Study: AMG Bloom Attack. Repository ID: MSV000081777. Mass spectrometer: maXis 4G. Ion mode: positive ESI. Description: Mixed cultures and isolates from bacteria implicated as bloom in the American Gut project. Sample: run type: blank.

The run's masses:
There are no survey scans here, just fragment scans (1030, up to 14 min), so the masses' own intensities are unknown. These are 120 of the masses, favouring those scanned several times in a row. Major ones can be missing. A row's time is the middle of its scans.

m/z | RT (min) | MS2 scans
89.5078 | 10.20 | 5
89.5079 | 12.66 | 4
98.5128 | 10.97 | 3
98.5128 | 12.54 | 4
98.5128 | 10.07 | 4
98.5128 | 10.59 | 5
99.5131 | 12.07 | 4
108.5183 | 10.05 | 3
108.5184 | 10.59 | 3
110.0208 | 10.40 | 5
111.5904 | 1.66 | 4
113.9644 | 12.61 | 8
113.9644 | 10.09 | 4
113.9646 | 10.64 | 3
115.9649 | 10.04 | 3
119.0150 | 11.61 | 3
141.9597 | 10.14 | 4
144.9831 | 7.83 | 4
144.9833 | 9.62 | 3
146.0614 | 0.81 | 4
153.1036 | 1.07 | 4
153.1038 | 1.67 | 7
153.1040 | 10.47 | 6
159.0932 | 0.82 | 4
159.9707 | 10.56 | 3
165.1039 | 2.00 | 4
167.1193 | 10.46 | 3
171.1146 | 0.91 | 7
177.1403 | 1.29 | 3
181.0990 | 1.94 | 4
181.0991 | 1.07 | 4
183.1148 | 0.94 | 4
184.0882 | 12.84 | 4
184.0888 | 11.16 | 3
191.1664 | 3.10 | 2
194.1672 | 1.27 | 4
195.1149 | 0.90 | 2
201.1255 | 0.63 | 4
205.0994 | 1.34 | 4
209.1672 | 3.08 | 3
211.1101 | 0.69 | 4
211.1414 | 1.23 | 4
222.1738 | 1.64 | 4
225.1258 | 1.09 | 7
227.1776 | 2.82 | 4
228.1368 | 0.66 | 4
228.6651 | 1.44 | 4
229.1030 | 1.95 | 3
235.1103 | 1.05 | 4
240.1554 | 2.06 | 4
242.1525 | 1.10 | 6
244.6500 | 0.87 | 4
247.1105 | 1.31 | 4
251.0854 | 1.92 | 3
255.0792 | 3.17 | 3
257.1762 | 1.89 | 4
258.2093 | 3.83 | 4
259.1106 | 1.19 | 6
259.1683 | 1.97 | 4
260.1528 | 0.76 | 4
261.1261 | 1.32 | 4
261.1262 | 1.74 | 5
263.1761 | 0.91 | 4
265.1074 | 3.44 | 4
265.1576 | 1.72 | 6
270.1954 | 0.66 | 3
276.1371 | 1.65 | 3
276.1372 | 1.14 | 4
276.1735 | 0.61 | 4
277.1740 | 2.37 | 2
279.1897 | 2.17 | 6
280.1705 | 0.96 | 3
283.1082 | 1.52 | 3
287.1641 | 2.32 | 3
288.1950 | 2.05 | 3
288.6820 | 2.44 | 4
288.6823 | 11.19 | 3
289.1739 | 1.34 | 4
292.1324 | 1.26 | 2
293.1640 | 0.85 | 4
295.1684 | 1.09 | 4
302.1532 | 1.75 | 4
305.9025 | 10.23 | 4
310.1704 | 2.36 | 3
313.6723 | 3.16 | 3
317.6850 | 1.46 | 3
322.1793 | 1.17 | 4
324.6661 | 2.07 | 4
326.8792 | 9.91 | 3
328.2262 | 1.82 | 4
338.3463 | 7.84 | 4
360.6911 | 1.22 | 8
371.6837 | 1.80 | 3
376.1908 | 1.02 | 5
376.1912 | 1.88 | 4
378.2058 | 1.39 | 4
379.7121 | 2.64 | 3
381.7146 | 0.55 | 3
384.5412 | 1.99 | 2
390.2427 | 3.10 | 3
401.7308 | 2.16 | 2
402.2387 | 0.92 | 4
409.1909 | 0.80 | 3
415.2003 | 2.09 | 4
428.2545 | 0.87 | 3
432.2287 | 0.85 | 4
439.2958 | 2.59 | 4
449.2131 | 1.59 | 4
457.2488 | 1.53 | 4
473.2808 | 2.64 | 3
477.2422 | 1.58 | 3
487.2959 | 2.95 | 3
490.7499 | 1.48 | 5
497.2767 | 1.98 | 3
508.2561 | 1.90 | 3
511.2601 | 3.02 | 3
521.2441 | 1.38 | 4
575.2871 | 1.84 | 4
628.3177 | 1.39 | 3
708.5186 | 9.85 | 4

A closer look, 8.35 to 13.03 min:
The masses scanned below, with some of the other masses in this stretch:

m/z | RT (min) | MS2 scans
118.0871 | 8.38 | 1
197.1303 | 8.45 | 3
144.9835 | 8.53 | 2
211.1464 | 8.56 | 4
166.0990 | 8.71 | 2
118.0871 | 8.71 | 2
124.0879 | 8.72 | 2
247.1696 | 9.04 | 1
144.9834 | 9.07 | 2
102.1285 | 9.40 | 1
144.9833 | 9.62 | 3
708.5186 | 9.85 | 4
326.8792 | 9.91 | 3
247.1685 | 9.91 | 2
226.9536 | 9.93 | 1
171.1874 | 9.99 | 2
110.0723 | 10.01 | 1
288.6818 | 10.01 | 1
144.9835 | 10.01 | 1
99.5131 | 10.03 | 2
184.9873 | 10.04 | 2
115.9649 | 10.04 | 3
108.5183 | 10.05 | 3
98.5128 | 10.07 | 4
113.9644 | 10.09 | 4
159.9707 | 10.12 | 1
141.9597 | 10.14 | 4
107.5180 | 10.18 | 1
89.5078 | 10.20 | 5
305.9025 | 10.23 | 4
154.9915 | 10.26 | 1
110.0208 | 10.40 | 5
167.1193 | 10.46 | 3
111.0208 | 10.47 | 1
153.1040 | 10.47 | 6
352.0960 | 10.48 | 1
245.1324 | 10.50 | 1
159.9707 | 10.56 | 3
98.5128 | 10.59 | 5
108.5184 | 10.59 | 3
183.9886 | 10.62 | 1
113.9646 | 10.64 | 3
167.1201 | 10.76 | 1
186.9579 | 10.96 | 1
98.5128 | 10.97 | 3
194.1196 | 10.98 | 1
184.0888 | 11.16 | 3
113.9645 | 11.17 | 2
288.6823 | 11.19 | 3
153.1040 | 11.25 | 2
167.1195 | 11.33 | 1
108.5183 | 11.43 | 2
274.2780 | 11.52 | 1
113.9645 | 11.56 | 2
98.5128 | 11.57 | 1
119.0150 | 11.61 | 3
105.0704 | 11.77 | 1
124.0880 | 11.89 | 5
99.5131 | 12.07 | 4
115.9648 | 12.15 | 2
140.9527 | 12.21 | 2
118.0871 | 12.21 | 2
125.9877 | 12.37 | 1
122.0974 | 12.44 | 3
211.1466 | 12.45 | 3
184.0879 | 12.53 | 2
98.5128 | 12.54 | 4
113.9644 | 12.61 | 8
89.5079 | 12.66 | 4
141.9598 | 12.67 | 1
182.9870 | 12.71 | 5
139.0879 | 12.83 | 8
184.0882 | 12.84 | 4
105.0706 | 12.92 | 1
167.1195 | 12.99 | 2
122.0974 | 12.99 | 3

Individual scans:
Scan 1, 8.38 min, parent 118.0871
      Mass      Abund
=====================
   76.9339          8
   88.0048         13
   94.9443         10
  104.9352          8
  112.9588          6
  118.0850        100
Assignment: Best ion formula, uncertain: C5H12NO2+.

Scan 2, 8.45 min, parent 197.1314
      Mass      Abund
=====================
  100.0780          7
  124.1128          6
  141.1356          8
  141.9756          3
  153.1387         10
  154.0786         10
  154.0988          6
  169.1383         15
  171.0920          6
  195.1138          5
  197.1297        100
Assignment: Unknown.

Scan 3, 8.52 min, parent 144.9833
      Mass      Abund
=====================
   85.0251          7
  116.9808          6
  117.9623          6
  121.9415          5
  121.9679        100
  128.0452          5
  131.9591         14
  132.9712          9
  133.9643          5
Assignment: Best ion formula, uncertain: C5H2N2NaS+. This scan alone may not settle the call. Some main peaks are unassigned, so the spectrum may be mixed.

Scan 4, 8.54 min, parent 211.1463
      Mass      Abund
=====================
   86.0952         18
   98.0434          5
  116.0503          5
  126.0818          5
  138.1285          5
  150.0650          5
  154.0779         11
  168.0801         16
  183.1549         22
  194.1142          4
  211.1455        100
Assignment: Ion formula C11H19N2O2+; adduct and structure open. This scan alone may not settle the call.

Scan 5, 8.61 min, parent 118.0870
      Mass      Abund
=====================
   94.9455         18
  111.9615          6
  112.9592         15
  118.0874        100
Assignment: Best ion formula, uncertain: C5H12NO2+.

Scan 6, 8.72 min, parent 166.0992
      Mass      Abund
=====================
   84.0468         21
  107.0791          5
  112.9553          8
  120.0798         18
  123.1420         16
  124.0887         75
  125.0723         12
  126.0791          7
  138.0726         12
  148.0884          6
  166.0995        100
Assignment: Formula candidates: C8H12N3O+ 0.34. Mass differences fit C2H2O to 124.0887. Fragments with one fitting formula: 125.0723 C6H9N2O+.

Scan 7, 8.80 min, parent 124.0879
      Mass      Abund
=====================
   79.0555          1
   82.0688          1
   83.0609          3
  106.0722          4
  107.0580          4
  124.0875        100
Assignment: Ion formula C6H10N3+; adduct and structure open. This scan alone may not settle the call.

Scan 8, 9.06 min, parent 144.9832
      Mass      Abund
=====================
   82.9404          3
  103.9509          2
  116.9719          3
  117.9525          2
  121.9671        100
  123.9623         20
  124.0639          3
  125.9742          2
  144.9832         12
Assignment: Reads as inorganic or metal-containing ion. This scan alone may not settle the call. (p = 0.78)

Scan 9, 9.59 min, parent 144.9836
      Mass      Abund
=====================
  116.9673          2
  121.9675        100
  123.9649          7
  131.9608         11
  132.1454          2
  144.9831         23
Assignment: Reads as inorganic or metal-containing ion. This scan alone may not settle the call. (p = 0.77)

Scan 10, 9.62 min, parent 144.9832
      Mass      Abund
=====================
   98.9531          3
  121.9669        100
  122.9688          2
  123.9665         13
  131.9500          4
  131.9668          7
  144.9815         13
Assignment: Reads as inorganic or metal-containing ion. This scan alone may not settle the call. (p = 0.78)

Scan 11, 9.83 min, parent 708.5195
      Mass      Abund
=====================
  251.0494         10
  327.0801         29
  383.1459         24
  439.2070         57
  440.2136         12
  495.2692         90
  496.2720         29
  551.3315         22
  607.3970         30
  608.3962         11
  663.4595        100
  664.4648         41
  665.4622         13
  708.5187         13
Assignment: Formula candidates: C44H70NO6+ 0.08. Mass differences fit C2H7N to 663.4595.

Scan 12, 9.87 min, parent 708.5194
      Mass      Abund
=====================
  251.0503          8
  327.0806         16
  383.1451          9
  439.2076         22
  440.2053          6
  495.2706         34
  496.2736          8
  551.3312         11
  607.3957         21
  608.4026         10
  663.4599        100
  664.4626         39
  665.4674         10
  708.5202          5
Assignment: Formula candidates: C37H75NO9P+ 0.17; C44H70NO6+ 0.13. Mass differences fit C2H7N to 663.4599.

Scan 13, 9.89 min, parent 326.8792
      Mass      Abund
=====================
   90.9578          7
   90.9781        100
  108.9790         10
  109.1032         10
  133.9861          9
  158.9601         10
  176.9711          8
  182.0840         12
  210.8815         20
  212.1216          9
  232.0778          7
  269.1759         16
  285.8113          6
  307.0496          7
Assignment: Probably not a sample metabolite as such: salt cluster ion, C2H6O6Cl2Na4K+. This scan alone may not settle the call. (p = 0.92)

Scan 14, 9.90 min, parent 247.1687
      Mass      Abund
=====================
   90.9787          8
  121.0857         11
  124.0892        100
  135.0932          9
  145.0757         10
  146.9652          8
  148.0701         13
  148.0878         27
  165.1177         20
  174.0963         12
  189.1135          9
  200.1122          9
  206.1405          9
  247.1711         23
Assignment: Best ion formula, uncertain: C12H19N6+. This scan alone may not settle the call. Some main peaks are unassigned, so the spectrum may be mixed.

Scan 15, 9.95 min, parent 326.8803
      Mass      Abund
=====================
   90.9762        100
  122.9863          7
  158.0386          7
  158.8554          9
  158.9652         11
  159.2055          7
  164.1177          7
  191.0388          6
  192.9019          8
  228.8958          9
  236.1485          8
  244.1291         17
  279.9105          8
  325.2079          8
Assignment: Reads as inorganic or metal-containing ion. This scan alone may not settle the call. (p = 0.74)

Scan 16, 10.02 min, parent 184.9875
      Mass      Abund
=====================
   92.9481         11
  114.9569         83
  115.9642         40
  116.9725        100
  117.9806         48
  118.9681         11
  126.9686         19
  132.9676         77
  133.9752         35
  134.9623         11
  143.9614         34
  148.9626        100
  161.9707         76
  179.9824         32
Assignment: Reads as inorganic or metal-containing ion. (p = 0.80)

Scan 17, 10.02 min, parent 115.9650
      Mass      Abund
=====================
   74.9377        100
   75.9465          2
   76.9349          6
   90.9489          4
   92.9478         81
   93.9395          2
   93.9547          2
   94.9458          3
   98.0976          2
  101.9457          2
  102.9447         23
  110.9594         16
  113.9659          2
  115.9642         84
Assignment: Reads as inorganic or metal-containing ion. (p = 0.80)

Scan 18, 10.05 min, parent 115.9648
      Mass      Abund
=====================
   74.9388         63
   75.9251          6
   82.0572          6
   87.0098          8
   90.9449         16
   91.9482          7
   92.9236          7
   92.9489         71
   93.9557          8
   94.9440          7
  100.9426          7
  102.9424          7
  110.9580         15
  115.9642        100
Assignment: Reads as inorganic or metal-containing ion. (p = 0.80)

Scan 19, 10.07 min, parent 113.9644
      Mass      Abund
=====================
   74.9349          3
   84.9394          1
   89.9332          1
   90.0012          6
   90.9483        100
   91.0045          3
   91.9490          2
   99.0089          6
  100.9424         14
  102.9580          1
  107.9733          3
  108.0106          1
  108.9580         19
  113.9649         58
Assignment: Reads as inorganic or metal-containing ion. (p = 0.80)

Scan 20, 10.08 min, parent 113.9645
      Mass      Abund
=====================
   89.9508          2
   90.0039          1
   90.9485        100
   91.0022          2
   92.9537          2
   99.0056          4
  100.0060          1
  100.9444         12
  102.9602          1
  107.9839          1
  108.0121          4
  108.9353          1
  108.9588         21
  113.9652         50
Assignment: Probably not a sample metabolite as such: iron adduct ion, FeC2H4NO+. (p = 0.96)

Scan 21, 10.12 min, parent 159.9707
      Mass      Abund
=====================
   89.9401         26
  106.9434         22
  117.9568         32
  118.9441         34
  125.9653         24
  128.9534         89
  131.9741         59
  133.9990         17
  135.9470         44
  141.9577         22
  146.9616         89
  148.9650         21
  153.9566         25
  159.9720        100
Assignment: Reads as inorganic or metal-containing ion. This scan alone may not settle the call. (p = 0.76)

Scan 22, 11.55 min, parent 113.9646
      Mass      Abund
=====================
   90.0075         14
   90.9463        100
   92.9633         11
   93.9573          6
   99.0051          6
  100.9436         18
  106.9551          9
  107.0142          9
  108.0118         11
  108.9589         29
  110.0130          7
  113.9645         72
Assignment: Probably not a sample metabolite as such: iron adduct ion, FeC2H4NO+. (p = 0.96)

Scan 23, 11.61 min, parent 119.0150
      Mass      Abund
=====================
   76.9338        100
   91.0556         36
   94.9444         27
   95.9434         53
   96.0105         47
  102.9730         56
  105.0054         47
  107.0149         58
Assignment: Reads as inorganic or metal-containing ion. This scan alone may not settle the call. (p = 0.72)

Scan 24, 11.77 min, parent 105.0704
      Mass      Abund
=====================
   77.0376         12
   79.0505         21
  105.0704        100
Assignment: Ion formula C8H9+; adduct and structure open. This scan alone may not settle the call.

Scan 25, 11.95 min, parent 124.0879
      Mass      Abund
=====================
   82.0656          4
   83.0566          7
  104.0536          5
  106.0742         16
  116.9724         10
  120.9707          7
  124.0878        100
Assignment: Ion formula C6H10N3+; adduct and structure open. This scan alone may not settle the call.

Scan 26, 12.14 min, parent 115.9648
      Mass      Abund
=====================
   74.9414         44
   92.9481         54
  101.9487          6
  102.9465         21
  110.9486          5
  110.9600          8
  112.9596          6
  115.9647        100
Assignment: Reads as inorganic or metal-containing ion. (p = 0.80)

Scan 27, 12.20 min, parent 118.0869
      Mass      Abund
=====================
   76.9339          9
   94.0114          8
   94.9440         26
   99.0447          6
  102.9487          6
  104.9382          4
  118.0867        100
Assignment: Best ion formula, uncertain: C5H12NO2+.

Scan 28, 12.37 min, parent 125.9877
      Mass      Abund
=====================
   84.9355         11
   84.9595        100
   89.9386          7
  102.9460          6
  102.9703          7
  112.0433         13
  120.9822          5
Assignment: Probably not a sample metabolite as such: calcium adduct ion, CaC3H4NO2+. This scan alone may not settle the call. (p = 0.82)

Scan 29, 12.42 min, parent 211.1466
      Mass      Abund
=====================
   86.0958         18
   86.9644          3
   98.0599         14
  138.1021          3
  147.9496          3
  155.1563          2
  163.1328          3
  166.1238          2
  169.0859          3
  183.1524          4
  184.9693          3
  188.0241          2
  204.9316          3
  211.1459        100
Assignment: Ion formula C11H19N2O2+; adduct and structure open. This scan alone may not settle the call.

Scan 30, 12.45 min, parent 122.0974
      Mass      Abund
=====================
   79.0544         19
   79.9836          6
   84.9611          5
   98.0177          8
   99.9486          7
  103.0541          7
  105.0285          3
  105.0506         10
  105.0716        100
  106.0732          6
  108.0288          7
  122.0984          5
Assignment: Ion formula C8H12N+; adduct and structure open. This scan alone may not settle the call.

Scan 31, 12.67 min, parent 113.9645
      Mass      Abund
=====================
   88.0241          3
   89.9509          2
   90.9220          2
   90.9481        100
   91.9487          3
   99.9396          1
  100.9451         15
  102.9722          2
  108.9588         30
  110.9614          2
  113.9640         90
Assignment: Probably not a sample metabolite as such: iron adduct ion, FeC2H4NO+. (p = 0.96)

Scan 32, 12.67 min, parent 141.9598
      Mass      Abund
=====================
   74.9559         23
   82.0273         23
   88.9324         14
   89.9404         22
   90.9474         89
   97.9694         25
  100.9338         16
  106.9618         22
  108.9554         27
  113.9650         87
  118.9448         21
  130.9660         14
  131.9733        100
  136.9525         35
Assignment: Reads as inorganic or metal-containing ion. This scan alone may not settle the call. (p = 0.78)

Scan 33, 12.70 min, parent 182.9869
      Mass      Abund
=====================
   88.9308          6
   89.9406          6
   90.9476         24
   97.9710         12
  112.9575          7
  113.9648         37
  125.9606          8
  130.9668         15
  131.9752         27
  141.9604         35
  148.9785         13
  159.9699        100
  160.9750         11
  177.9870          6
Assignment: Reads as inorganic or metal-containing ion. (p = 0.80)

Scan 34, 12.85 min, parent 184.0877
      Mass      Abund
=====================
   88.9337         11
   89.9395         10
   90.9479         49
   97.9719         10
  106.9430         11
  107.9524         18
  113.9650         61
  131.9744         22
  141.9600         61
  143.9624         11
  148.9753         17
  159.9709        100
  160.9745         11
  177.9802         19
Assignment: Reads as inorganic or metal-containing ion. (p = 0.80)

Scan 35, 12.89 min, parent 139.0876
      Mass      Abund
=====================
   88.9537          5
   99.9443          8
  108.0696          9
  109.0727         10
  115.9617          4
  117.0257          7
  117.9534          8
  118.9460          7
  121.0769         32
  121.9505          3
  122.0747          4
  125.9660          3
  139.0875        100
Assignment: Ion formula C7H11N2O+; adduct and structure open. This scan alone may not settle the call.

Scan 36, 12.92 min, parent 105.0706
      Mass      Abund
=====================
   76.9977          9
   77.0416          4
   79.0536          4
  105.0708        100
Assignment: Ion formula C8H9+; adduct and structure open. This scan alone may not settle the call.

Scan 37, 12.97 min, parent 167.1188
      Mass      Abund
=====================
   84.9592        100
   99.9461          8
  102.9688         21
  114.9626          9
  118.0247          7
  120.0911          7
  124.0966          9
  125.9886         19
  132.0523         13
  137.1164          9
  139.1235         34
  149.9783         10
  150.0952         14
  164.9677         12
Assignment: Best ion formula, uncertain: C9H15N2O+. This scan alone may not settle the call. Some main peaks are unassigned, so the spectrum may be mixed.

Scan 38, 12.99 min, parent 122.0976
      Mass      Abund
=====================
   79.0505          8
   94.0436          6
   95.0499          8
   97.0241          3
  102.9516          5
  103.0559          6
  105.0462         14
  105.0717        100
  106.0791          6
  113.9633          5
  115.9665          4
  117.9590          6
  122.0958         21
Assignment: Ion formula C8H12N+; adduct and structure open. This scan alone may not settle the call.

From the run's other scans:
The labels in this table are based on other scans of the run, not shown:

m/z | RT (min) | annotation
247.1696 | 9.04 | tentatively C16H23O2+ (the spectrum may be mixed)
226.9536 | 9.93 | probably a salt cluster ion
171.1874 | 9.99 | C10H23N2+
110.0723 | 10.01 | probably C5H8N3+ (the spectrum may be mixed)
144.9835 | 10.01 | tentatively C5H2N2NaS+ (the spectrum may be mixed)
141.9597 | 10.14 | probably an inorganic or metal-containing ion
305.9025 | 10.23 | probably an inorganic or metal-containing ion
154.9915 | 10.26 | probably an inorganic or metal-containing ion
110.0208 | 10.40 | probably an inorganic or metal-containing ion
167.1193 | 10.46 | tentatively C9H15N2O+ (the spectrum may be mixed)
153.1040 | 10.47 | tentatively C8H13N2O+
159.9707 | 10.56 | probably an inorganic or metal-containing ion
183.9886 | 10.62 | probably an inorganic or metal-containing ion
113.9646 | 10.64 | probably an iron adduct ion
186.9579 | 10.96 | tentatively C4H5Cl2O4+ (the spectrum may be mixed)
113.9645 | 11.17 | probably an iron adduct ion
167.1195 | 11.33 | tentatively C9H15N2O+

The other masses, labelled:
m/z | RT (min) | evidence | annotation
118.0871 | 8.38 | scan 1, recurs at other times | tentatively C5H12NO2+ (perhaps background, or a peak's tail)
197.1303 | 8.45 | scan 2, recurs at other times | no label (perhaps background, or a peak's tail)
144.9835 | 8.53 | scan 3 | tentatively C5H2N2NaS+ (the spectrum may be mixed)
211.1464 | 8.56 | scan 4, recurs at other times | probably C11H19N2O2+ (perhaps background, or a peak's tail)
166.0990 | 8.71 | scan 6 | no label
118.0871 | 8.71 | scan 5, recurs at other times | tentatively C5H12NO2+ (perhaps background, or a peak's tail)
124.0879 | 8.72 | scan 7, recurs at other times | probably C6H10N3+ (perhaps background, or a peak's tail)
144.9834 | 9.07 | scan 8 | probably an inorganic or metal-containing ion
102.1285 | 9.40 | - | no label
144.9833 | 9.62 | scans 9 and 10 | probably an inorganic or metal-containing ion
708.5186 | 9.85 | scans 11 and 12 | no label
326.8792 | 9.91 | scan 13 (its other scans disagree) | probably a salt cluster ion
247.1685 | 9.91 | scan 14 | tentatively C12H19N6+ (the spectrum may be mixed)
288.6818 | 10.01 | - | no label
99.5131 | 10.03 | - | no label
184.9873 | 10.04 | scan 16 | probably an inorganic or metal-containing ion
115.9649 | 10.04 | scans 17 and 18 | probably an inorganic or metal-containing ion
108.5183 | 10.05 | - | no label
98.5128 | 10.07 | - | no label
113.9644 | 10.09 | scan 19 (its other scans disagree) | probably an inorganic or metal-containing ion
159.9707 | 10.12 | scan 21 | probably an inorganic or metal-containing ion
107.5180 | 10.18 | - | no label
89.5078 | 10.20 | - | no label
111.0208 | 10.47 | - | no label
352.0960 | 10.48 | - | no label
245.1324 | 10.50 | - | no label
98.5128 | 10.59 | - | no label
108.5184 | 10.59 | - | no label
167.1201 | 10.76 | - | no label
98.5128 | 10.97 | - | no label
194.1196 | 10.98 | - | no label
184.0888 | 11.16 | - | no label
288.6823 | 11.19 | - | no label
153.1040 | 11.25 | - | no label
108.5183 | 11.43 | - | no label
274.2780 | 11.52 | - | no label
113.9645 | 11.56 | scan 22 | probably an iron adduct ion
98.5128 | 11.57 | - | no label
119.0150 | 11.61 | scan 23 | probably an inorganic or metal-containing ion
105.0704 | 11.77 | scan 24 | probably C8H9+
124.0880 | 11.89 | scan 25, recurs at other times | probably C6H10N3+ (perhaps background, or a peak's tail)
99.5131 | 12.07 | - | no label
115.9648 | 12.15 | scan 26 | probably an inorganic or metal-containing ion
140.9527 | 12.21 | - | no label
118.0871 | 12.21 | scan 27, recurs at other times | tentatively C5H12NO2+ (perhaps background, or a peak's tail)
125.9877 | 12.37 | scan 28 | probably a calcium adduct ion
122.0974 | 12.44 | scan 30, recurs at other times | probably C8H12N+ (perhaps background, or a peak's tail)
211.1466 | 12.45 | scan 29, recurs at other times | probably C11H19N2O2+ (perhaps background, or a peak's tail)
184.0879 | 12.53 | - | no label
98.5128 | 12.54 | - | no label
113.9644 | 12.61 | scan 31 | probably an iron adduct ion
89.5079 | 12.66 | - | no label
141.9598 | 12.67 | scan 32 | probably an inorganic or metal-containing ion
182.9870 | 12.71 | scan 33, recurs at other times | probably an inorganic or metal-containing ion (perhaps background, or a peak's tail)
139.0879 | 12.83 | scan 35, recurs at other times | probably C7H11N2O+ (perhaps background, or a peak's tail)
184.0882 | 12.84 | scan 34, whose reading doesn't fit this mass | no label
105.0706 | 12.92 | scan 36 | probably C8H9+
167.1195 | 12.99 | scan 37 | tentatively C9H15N2O+ (the spectrum may be mixed)
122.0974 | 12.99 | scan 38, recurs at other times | probably C8H12N+ (perhaps background, or a peak's tail)